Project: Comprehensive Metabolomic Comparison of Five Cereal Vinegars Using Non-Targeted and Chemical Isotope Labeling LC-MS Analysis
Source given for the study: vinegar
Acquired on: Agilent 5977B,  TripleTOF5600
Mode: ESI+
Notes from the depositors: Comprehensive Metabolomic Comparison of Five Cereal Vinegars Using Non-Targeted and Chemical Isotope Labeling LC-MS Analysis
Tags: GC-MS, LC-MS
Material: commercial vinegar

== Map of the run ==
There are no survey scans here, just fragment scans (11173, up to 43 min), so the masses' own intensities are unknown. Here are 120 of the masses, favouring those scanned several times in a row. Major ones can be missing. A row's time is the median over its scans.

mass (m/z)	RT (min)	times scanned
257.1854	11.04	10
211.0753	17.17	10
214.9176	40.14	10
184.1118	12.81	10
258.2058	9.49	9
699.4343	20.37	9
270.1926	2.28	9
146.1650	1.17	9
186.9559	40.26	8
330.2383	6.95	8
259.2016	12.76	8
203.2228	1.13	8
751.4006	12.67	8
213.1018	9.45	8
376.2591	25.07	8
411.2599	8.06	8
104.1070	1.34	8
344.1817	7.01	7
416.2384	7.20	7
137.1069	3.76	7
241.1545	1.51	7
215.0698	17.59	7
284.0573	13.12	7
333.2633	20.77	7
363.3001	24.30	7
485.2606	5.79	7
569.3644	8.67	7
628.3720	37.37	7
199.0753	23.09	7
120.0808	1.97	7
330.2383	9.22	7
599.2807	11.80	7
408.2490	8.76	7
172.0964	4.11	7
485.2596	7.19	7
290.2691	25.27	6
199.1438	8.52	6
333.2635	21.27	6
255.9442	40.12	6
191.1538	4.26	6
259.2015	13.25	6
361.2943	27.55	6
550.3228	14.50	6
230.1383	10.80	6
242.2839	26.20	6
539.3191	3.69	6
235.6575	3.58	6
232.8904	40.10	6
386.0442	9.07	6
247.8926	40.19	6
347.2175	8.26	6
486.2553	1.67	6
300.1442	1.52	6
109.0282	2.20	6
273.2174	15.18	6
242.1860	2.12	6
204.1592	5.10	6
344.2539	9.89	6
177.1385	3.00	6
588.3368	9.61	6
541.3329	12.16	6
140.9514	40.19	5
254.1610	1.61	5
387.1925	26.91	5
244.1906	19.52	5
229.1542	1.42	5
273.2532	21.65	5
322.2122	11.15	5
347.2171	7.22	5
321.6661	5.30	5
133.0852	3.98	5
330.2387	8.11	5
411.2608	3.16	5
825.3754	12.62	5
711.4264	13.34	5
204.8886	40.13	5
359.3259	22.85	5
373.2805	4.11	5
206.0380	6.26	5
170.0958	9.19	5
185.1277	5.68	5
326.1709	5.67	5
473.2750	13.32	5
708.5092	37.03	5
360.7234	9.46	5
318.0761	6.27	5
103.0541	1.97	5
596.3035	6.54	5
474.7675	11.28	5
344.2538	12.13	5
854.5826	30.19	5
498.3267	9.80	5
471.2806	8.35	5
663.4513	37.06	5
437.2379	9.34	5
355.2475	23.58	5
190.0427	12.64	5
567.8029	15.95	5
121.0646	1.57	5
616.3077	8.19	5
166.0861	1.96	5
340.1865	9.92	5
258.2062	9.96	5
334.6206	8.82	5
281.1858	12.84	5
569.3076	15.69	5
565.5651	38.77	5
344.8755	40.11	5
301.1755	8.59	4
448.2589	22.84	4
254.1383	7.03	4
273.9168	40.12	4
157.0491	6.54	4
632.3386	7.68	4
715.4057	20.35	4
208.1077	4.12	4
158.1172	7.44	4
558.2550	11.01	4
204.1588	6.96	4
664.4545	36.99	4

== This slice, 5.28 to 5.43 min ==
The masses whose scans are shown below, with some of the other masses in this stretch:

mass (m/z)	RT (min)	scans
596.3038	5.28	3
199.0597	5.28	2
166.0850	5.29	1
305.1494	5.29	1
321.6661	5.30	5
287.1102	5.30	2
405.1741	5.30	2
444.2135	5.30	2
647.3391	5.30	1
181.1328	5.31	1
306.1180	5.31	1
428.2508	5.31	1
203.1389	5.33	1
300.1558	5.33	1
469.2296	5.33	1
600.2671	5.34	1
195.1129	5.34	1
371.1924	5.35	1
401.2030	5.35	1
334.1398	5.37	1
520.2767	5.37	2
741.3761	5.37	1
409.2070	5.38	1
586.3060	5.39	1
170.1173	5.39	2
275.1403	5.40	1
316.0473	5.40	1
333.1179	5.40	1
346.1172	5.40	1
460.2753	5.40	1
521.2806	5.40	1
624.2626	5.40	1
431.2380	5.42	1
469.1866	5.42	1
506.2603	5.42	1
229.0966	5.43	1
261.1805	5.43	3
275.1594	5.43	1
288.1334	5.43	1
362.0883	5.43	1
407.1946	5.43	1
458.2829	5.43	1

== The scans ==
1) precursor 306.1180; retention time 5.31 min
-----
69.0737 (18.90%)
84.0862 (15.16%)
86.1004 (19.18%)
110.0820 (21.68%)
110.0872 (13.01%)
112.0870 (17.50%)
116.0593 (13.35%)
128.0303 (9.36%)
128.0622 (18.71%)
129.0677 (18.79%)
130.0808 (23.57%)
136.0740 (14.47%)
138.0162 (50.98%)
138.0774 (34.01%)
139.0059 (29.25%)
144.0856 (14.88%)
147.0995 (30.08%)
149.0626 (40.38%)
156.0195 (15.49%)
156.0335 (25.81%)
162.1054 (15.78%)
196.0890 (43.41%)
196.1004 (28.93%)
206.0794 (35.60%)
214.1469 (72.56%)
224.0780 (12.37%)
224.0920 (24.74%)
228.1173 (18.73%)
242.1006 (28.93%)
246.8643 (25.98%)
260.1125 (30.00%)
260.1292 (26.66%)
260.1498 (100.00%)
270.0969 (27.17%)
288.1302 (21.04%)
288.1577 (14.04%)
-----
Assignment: Ion formula probably C12H20NO8+. Much of the strong signal is not assigned to this ion.

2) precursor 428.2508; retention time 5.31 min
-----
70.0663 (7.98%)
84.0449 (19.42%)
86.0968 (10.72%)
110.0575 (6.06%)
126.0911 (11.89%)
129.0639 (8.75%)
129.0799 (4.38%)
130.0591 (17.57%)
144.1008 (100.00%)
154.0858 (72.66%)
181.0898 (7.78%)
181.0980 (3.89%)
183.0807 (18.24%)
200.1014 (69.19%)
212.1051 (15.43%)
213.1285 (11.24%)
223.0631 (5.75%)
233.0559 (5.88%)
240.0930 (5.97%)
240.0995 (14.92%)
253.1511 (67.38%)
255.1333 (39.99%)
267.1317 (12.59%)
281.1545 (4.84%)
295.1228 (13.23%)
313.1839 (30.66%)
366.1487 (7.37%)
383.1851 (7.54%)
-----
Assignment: Low-mass fragments fit 86.0968 C5H12N+, 84.0449 C4H6NO+, 70.0663 C4H8N+. No formula scored well. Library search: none.

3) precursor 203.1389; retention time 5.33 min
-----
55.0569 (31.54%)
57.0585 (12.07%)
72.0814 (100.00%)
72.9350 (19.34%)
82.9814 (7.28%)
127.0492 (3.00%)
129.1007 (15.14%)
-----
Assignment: Ion C9H19N2O3+, likely [M+H]+ of C9H18N2O3; structure open. Estimated probability 0.91. Likely class: Carboxylic acids and derivatives.
Fragment ions:
72.0814 C4H10N+ (loss of C5H9NO3)

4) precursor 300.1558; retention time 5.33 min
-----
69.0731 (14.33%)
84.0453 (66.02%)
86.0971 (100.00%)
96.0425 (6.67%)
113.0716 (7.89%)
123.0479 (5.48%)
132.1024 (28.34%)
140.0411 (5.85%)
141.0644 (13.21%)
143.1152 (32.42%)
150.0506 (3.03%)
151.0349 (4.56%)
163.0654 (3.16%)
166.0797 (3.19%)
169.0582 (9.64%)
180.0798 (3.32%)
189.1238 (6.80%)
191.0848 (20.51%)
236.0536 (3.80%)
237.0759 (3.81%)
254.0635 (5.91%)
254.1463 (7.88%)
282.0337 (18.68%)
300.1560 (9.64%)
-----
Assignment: Low-mass fragments fit 113.0716 C5H9N2O+, 86.0971 C5H12N+, 84.0453 C4H6NO+. No formula scored well. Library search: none.

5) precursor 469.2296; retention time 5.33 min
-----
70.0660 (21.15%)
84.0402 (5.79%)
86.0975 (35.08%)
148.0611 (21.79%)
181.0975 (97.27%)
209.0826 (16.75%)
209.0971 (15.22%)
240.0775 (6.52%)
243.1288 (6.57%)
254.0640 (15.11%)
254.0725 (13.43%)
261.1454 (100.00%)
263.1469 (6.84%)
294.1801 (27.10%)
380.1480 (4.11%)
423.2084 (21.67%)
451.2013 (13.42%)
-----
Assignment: Ion C21H33N4O8+, likely [M+H]+ of C21H32N4O8; structure open. Estimated probability 0.86. Likely class: Polypeptides.
Candidates for C21H32N4O8 [M+H]+, with the chance of each:
CC(C)CC(NC(=O)C1CCCN1C(=O)C1CCC(=O)N1)C(=O)NC(CCC(=O)O)C(=O)O (in silico) 8%
CCC(C)C(NC(=O)C1CCCN1C(=O)C1CCC(=O)N1)C(=O)NC(CCC(=O)O)C(=O)O (in silico) 3%
not listed 89%
Fragment ions:
70.0660 C4H8N+
86.0975 C5H12N+
148.0611 C5H10NO4+
181.0975 C9H13N2O2+
209.0971 C15H13O+
240.0775 C13H10N3O2+
243.1288 C6H19N4O6+
254.0640 C6H12N3O8+
261.1454 C11H21N2O5+
294.1801 C15H24N3O3+ (loss of C6H9NO5)

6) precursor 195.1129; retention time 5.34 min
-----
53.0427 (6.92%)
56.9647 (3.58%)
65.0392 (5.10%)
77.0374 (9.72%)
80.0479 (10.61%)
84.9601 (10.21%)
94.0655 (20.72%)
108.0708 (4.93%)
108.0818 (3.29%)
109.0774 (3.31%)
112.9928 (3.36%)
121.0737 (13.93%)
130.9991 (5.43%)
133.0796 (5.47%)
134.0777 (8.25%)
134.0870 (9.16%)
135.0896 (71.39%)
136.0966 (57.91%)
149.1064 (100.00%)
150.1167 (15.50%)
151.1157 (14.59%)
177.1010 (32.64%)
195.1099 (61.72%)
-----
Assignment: Low-mass fragments fit 94.0655 C6H8N+, 65.0392 C5H5+. No formula scored well. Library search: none.

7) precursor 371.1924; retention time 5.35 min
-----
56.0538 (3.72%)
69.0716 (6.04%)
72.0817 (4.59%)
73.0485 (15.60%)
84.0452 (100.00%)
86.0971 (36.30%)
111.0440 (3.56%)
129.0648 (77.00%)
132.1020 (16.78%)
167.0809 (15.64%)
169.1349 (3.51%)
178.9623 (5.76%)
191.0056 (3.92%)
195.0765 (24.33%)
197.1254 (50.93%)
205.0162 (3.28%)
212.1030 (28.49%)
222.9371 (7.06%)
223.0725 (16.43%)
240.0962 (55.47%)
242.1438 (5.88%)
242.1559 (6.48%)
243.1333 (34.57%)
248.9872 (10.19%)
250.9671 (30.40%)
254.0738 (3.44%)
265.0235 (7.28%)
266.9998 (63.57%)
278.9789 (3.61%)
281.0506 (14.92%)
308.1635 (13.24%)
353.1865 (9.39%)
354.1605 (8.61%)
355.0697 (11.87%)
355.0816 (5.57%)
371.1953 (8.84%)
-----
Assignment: Low-mass fragments fit 86.0971 C5H12N+, 84.0452 C4H6NO+. No formula scored well. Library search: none.

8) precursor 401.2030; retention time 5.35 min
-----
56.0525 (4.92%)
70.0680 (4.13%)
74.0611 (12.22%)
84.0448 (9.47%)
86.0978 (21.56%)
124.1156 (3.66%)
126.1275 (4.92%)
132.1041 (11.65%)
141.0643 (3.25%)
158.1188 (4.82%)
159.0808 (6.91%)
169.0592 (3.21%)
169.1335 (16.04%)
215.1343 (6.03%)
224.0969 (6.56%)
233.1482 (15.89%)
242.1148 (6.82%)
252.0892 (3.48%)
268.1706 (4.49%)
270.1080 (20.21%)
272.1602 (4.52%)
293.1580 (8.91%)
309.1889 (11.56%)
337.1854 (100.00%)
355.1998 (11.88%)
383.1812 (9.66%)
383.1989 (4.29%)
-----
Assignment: Ion formula probably C17H29N4O7+. This ion alone may not settle the call. Estimated probability 0.79.
Fragment ions:
74.0611 C3H8NO+
84.0448 C4H6NO+
126.1275 C8H16N+
158.1188 C8H16NO2+
159.0808 C11H11O+
169.1335 C9H17N2O+
233.1482 C10H21N2O4+ (loss of C7H8N2O3)
242.1148 C10H16N3O4+ (loss of C7H13NO3)
270.1080 C11H16N3O5+ (loss of C6H13NO2)
272.1602 C12H22N3O4+ (loss of C5H7NO3)
355.1998 C16H27N4O5+ (loss of CH2O2)

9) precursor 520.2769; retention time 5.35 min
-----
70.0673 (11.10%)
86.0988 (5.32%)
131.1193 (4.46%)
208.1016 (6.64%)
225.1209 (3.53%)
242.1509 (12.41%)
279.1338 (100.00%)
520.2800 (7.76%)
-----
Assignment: Ion formula C25H38N5O7+; adduct and structure open. Estimated probability 1.00.
Fragment ions:
242.1509 C11H20N3O3+
279.1338 C14H19N2O4+
520.2800 C25H38N5O7+ (precursor)

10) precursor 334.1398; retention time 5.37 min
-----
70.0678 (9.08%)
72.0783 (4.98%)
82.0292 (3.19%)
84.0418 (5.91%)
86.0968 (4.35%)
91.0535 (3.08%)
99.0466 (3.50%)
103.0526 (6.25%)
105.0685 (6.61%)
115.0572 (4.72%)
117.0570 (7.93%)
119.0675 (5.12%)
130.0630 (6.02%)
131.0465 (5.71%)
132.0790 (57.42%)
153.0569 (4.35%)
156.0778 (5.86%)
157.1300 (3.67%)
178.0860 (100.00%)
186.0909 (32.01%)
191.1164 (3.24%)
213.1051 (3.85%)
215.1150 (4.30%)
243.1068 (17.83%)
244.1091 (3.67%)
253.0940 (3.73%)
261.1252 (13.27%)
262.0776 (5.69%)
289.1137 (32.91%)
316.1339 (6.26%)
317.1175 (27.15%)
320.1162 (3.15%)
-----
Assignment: Ion formula probably C16H20N3O5+. Estimated probability 0.56.
Fragment ions:
86.0968 C5H12N+
156.0778 C6H10N3O2+ (loss of C10H10O3)
178.0860 C10H12NO2+ (loss of C6H8N2O3)
186.0909 C12H12NO+ (loss of C4H8N2O4)
261.1252 C14H17N2O3+ (loss of C2H3NO2)

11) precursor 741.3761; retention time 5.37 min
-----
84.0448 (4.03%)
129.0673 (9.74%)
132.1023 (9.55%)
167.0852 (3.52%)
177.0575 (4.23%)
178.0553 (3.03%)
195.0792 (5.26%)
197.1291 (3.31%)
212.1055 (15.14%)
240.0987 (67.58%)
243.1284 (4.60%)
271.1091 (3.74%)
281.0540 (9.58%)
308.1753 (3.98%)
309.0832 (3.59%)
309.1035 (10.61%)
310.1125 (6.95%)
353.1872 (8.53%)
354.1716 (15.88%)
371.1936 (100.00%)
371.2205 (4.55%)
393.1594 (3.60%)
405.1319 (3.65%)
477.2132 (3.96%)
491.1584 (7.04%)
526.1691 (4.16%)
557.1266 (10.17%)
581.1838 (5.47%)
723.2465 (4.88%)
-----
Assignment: The ion at 371.1936 would be the monomer if this is a proton-bound dimer. No formula scored well. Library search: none.

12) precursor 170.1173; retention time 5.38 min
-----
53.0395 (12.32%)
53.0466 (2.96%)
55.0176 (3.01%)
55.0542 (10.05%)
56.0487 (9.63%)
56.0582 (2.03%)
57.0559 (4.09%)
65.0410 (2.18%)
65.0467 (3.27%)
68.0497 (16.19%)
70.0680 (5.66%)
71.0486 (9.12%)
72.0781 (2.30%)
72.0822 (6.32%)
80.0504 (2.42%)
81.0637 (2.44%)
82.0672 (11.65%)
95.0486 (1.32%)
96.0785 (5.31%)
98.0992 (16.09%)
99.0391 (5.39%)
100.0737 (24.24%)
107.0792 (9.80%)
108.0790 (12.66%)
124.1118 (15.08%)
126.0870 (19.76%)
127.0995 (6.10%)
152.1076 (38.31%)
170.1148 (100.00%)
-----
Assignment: Neutral losses: H2O to 152.1076, CH2O2 to 124.1118. Low-mass fragments fit 124.1118 C8H14N+, 80.0504 C5H6N+, 68.0497 C4H6N+, 56.0487 C3H6N+, 55.0542 C4H7+, 55.0176 C3H3O+, 53.0395 C4H5+. No formula scored well. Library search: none.

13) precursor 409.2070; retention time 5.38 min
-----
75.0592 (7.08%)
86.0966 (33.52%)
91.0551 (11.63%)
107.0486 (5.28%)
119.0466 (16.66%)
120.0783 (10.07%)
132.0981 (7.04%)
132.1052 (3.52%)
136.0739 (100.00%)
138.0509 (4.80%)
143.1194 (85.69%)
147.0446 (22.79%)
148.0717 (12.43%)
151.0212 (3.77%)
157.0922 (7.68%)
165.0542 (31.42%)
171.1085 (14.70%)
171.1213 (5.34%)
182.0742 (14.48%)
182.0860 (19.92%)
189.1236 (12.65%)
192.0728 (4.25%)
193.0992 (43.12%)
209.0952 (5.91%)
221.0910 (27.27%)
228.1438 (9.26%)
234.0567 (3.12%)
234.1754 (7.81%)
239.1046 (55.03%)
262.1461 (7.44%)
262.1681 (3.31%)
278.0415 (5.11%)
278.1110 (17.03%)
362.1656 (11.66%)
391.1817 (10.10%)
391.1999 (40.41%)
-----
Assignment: Ion C19H29N4O6+, likely [M+H]+ of C19H28N4O6; structure open. Estimated probability 0.94. Likely class: Polypeptides.
Fragment ions:
86.0966 C5H12N+
91.0551 C7H7+
107.0486 C7H7O+
147.0446 C9H7O2+
148.0717 C4H10N3O3+
165.0542 C9H9O3+
182.0742 C13H10O+•
189.1236 C8H17N2O3+
221.0910 C11H13N2O3+ (loss of C8H16N2O3)
239.1046 C11H15N2O4+ (loss of C8H14N2O2)
391.1999 C19H27N4O5+ (loss of H2O)

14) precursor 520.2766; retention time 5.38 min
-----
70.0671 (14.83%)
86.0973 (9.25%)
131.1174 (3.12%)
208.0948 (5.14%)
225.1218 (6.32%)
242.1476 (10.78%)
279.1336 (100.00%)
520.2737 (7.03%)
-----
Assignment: Ion formula C25H38N5O7+; adduct and structure open. Estimated probability 1.00.
Fragment ions:
86.0973 C5H12N+
242.1476 C6H20N5O5+
279.1336 C14H19N2O4+
520.2737 C25H38N5O7+ (precursor)

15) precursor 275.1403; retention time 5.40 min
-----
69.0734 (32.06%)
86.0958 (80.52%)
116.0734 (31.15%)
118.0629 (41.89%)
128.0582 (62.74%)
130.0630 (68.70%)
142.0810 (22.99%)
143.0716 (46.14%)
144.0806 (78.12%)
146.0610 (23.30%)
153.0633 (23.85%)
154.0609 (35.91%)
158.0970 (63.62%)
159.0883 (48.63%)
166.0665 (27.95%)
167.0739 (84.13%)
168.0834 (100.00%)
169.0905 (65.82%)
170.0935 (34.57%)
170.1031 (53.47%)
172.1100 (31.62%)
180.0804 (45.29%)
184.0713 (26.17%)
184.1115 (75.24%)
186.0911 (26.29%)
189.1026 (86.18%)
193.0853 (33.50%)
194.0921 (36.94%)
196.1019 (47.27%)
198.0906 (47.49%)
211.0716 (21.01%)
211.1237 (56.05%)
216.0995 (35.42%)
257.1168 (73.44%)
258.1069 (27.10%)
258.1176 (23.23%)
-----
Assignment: Ion formula probably C15H19N2O3+. This spectrum alone may not be enough to confirm it. Estimated probability 0.55.
Fragment ions:
86.0958 C5H12N+ (loss of C10H7NO3)
143.0716 C7H11O3+ (loss of C8H8N2)
144.0806 C10H10N+ (loss of C5H9NO3)
146.0610 C9H8NO+ (loss of C6H11NO2)
158.0970 C11H12N+ (loss of C4H7NO3)
166.0665 C12H8N+
167.0739 C12H9N+•
180.0804 C13H10N+
184.1115 C13H14N+ (loss of C2H5NO3)
186.0911 C12H12NO+ (loss of C3H7NO2)
189.1026 C11H13N2O+ (loss of C4H6O2)
193.0853 C11H13O3+ (loss of C4H6N2)
198.0906 C13H12NO+ (loss of C2H7NO2)
211.1237 C14H15N2+ (loss of CH2O2 + H2O)

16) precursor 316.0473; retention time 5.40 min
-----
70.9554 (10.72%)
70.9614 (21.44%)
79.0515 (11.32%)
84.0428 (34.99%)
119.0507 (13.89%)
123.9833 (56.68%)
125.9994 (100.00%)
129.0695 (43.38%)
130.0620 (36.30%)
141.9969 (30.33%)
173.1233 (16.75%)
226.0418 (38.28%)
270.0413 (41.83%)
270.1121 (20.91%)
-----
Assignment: Neutral losses: CH2O2 to 270.0413. Low-mass fragments fit 129.0695 C10H9+. No formula scored well. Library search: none.

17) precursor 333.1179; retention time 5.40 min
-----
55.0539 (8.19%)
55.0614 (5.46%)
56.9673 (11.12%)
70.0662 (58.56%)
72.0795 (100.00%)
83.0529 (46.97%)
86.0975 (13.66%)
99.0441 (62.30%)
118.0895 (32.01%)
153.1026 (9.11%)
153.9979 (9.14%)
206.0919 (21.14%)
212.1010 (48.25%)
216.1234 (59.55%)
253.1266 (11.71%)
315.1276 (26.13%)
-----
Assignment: Low-mass fragments fit 86.0975 C5H12N+, 70.0662 C4H8N+, 55.0539 C4H7+. No formula scored well. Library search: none.

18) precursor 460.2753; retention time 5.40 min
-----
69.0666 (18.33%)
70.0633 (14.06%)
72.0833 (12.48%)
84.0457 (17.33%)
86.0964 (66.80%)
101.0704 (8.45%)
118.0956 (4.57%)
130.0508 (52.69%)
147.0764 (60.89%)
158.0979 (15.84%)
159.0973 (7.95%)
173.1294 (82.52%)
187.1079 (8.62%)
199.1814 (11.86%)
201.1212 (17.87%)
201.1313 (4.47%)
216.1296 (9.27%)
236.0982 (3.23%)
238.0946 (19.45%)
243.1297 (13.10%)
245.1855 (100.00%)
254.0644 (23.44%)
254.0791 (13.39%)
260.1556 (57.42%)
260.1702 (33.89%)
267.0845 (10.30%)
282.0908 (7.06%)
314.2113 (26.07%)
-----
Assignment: Ion C20H38N5O7+, likely [M+H]+ of C20H37N5O7; structure open. Estimated probability 0.76.
Fragment ions:
86.0964 C5H12N+
101.0704 C4H9N2O+
130.0508 C5H8NO3+
147.0764 C5H11N2O3+
173.1294 C8H17N2O2+
187.1079 C8H15N2O3+
199.1814 C11H23N2O+
238.0946 C9H12N5O3+
243.1297 C6H19N4O6+
245.1855 C12H25N2O3+
254.0791 C12H14O6+•
260.1702 C10H22N5O3+

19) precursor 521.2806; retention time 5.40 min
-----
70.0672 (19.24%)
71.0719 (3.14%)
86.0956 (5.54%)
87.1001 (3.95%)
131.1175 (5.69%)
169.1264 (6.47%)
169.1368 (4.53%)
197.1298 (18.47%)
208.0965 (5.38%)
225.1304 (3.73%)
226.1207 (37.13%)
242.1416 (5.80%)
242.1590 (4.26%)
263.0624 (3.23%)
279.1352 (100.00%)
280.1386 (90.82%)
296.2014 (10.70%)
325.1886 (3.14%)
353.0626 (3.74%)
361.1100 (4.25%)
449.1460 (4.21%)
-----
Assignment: Ion formula probably C25H38N5O7+. The selected precursor is its M+1 isotope peak. Estimated probability 0.71.

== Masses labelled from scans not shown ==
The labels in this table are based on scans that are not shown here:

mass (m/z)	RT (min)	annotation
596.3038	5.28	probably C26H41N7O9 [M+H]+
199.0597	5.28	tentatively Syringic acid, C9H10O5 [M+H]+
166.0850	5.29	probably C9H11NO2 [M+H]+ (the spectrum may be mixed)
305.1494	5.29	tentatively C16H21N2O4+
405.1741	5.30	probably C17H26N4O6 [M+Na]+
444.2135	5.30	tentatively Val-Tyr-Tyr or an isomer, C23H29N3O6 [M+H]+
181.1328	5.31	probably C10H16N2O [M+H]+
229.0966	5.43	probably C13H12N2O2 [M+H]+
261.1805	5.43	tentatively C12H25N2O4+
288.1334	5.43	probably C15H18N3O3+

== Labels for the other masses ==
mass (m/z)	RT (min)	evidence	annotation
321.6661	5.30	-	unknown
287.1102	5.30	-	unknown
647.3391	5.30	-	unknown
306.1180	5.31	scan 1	tentatively C12H20NO8+ (the spectrum may be mixed)
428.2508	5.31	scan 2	unknown
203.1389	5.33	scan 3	probably C9H18N2O3 [M+H]+
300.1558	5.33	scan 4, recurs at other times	unknown (perhaps background, or a peak's tail)
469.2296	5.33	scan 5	probably C21H32N4O8 [M+H]+
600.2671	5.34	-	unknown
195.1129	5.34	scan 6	unknown
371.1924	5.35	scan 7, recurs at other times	unknown (perhaps background, or a peak's tail)
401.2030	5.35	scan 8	tentatively C17H29N4O7+
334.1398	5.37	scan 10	tentatively C16H20N3O5+
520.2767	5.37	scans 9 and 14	C25H38N5O7+
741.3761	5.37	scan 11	unknown
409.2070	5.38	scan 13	probably C19H28N4O6 [M+H]+
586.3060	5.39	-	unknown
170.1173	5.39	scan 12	unknown
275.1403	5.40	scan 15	tentatively C15H19N2O3+
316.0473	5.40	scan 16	unknown
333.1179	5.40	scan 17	unknown
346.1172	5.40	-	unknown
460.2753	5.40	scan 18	probably C20H37N5O7 [M+H]+
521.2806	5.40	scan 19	perhaps an isotope peak of C25H38N5O7+
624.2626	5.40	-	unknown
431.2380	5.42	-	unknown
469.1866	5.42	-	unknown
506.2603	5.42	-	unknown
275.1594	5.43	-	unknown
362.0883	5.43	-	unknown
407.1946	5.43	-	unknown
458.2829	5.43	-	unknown